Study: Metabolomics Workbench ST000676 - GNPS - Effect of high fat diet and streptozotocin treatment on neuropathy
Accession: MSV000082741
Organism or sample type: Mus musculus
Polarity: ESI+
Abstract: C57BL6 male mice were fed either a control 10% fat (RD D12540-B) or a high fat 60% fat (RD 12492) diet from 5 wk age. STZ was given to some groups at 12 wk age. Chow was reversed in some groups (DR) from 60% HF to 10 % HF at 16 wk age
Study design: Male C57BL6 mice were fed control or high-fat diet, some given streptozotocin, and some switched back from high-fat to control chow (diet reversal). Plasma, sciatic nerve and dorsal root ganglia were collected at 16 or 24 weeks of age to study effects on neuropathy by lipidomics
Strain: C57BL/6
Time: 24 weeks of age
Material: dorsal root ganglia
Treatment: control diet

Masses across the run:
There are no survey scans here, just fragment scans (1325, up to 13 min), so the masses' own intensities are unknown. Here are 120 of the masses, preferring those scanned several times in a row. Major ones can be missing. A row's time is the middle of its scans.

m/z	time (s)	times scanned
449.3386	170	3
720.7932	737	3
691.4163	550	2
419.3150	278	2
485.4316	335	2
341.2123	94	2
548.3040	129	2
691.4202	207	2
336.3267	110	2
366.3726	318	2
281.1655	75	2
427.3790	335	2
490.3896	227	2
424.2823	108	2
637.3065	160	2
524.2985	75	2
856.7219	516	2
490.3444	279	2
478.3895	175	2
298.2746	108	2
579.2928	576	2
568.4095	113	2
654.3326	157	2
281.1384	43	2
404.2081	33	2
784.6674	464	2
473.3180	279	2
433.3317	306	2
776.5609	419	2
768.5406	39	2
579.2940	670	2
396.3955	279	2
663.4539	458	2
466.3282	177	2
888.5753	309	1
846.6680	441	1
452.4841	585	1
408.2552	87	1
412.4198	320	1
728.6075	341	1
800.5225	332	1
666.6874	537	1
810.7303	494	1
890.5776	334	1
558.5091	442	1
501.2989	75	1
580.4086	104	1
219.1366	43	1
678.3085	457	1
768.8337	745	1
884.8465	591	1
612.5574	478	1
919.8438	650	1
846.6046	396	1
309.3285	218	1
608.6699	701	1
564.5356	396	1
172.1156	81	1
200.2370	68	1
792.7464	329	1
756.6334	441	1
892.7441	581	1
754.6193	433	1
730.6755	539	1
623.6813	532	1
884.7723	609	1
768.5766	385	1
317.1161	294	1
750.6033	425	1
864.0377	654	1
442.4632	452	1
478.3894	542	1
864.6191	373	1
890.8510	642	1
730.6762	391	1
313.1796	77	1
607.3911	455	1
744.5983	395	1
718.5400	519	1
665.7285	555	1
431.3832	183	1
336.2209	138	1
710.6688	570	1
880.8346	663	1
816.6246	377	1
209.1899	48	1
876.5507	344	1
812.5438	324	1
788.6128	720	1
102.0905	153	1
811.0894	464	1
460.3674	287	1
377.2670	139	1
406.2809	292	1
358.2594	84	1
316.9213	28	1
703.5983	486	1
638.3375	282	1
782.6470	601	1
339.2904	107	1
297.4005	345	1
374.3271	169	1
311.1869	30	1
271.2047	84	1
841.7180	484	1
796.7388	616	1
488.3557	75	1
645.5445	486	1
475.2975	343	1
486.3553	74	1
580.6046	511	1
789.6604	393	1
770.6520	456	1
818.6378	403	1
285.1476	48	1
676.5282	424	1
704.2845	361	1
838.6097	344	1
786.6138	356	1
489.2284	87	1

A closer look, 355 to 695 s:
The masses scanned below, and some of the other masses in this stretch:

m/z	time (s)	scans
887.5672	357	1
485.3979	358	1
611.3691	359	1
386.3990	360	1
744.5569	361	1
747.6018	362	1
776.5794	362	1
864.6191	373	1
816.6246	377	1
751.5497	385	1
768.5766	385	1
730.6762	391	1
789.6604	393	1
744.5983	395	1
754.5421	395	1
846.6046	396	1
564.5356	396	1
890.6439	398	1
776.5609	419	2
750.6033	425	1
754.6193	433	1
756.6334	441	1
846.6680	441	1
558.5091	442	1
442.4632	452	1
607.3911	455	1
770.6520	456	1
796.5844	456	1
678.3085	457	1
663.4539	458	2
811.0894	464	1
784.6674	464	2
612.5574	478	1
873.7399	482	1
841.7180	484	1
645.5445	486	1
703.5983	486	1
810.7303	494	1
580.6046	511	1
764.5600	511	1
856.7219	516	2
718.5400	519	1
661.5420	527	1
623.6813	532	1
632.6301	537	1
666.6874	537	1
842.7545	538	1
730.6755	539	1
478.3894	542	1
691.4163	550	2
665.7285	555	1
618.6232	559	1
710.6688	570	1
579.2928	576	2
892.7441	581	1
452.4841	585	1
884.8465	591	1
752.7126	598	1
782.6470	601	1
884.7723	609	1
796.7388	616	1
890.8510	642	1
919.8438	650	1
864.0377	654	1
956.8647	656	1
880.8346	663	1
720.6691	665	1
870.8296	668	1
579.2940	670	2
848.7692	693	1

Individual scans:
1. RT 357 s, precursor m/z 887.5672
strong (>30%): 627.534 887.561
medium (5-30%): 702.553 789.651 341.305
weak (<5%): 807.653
A weak lead: PI 38:4, C47H83O13P, [M+H]+.

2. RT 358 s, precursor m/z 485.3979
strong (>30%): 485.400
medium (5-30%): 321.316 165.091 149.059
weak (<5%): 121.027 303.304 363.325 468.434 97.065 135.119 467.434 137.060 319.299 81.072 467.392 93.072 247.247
Ion formula probably C32H53O3+.

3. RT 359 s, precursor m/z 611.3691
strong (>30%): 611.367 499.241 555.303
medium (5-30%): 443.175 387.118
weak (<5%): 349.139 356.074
Neutral losses: C4H8 to 555.303. Ion formula probably C40H52O3P+.
Structure candidates for C40H51O3P [M+H]+, most likely first: CC(C)(C)c1ccc(OP(Oc2ccc(-c3ccccc3)cc2)Oc2ccc(C(C)(C)C)cc2C(C)(C)C)c(C(C)(C)C)c1 (in silico) (0.10); other (0.90)

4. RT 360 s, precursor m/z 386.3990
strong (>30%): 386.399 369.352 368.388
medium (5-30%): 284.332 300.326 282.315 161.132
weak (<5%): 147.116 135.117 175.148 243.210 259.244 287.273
Neutral losses: H2O to 368.388. Ion formula C24H52NO2+; adduct and structure open.

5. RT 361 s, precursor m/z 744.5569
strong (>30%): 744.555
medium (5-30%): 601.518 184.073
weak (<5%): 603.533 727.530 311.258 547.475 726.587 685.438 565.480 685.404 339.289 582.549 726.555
Neutral losses: NH3 to 727.530, C2H8NO4P to 603.533. Ion formula probably C41H79NO8P+.

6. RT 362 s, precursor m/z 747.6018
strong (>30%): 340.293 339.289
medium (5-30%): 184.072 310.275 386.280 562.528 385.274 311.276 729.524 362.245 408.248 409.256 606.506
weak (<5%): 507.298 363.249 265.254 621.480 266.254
Ion formula probably C41H84N2O7P+.

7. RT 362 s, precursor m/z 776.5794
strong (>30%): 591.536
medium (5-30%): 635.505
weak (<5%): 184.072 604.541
Ion formula probably C42H83NO9P+. Likely class: Glycerophospholipids. A better scan would help confirm this.

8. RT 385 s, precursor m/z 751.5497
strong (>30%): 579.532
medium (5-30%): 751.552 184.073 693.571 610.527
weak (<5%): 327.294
Ion formula C40H80O10P+; adduct and structure open.

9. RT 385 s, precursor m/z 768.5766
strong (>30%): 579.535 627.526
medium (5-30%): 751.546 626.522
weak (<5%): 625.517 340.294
PG 34:0, C40H79O10P, [M+NH4]+; phosphatidylglycerol (or its isomer BMP) by its class-specific fragments.

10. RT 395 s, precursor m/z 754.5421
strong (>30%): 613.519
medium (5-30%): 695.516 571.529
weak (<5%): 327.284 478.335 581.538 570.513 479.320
PE 37:4, C42H76NO8P, [M+H]+; phosphatidylethanolamine by its class-specific fragments. Sum composition; the individual chains are not resolved.

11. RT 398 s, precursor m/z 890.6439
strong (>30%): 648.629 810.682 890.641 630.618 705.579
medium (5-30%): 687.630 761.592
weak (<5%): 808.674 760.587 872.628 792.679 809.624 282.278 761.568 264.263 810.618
[M+H]+ of SHexCer 42:2;O2, C48H91NO11S.

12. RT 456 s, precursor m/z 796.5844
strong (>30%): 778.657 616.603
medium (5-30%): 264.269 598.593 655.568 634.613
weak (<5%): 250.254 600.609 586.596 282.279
Neutral losses: C2H8NO4P to 655.568. Ion formula probably C45H83NO8P+. A better scan would help confirm this.

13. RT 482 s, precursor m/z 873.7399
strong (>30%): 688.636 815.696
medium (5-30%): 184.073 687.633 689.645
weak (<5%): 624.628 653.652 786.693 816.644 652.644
A weak lead: PC O-42:2, C50H98NO7P, [M+NH4]+.

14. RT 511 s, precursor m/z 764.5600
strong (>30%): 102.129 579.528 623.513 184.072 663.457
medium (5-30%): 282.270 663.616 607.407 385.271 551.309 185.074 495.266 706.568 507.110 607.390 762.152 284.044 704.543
ether phosphatidylcholine; PC O-36:6; C44H78NO7P; [M+H]+.

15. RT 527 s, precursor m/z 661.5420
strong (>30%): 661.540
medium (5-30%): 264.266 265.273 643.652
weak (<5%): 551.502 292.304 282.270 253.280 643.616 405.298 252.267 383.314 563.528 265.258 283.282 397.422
Ion formula probably C36H73N2O8+. A better scan would help confirm this.

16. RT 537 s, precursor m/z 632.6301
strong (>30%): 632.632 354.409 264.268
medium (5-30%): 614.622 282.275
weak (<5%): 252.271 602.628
Likely formula C42H83NO3 ([M+H-H2O]+, ion C42H82NO2+).

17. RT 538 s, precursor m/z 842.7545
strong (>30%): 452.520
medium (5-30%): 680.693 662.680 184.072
Likely formula C50H99NO8 ([M+H]+, ion C50H100NO8+).

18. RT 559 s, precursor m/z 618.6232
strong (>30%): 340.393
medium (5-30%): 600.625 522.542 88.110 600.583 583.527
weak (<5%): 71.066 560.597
Formula candidates: C41H80NO2+, score 0.15. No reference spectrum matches.

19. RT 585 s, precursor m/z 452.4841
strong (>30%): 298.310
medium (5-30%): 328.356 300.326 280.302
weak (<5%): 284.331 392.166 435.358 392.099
Ion formula C30H62NO+; adduct and structure open.

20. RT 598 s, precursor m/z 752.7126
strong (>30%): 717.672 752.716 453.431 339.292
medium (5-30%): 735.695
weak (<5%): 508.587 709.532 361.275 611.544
Ion formula C47H94NO5+; adduct and structure open.

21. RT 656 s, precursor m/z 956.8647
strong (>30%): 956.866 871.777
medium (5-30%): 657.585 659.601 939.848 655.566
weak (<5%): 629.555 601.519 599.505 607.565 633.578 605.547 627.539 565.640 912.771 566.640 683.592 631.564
Likely formula C61H110O6 ([M+NH4]+, ion C61H114NO6+).

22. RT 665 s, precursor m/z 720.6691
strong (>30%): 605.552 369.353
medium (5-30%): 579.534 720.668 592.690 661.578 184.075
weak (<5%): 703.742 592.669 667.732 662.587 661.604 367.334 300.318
Ion formula C49H86NO2+; adduct and structure open.

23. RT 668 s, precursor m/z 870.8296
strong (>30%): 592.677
Ion formula probably C57H108NO4+. This ion alone may not settle the call.

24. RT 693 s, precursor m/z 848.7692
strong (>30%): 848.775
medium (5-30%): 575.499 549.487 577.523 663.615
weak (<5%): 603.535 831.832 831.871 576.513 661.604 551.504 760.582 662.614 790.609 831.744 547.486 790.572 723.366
Ion formula C53H102NO6+; adduct and structure open.

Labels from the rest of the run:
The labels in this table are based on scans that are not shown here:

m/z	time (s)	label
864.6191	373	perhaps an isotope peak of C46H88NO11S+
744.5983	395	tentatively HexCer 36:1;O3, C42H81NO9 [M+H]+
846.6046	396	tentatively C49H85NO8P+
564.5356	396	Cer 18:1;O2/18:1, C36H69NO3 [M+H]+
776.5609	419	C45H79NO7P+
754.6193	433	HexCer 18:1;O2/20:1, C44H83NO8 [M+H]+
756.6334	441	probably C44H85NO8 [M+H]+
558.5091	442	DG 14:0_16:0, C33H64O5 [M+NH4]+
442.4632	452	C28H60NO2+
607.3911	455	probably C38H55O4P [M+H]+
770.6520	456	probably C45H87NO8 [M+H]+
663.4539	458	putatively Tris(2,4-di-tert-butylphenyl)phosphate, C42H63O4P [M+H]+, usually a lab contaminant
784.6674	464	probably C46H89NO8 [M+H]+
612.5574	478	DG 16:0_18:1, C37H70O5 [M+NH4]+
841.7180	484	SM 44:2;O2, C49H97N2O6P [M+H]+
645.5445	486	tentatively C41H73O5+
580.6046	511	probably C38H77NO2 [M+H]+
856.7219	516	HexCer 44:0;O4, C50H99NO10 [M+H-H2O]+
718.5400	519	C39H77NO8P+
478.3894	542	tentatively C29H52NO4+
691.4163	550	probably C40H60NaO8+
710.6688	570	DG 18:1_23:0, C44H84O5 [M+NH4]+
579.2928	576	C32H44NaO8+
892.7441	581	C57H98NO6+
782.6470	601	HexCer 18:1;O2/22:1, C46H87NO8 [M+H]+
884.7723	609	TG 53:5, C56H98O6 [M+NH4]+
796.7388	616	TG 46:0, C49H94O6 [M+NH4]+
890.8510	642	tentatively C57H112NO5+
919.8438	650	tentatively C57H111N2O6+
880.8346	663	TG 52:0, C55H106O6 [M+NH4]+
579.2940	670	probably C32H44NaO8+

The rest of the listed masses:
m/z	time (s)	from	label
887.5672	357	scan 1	tentatively PI 38:4, C47H83O13P [M+H]+
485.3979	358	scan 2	tentatively C32H53O3+
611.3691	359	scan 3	tentatively C40H52O3P+
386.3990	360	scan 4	C24H52NO2+
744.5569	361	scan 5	tentatively C41H79NO8P+
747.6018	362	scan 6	tentatively C41H84N2O7P+
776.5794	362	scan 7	tentatively C42H83NO9P+
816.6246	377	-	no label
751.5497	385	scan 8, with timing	probably [M+H]+ of the molecule that gives 768.5766 (PG 34:0 or its isomer BMP)
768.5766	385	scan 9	PG 34:0 or its isomer BMP, C40H79O10P [M+NH4]+
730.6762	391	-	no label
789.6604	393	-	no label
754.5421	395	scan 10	PE 37:4, C42H76NO8P [M+H]+
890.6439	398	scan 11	SHexCer 42:2;O2, C48H91NO11S [M+H]+
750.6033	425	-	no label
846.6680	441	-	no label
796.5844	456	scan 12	tentatively C45H83NO8P+
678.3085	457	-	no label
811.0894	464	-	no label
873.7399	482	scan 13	tentatively PC O-42:2, C50H98NO7P [M+NH4]+
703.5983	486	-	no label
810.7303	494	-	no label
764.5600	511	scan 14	PC O-36:6, C44H78NO7P [M+H]+
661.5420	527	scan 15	tentatively C36H73N2O8+
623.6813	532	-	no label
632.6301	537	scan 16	probably C42H83NO3 [M+H-H2O]+
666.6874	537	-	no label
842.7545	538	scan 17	probably C50H99NO8 [M+H]+
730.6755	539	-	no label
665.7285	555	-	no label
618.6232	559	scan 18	no label
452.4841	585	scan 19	C30H62NO+
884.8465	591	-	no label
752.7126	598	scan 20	C47H94NO5+
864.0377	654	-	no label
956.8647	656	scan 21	probably C61H110O6 [M+NH4]+
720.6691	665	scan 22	C49H86NO2+
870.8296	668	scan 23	tentatively C57H108NO4+
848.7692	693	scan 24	C53H102NO6+

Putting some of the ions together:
- At 385 s, 2 masses probably come from one molecule, PG 34:0 or its isomer BMP (C40H79O10P): 768.5766 [M+NH4]+ and 751.5497 [M+H]+.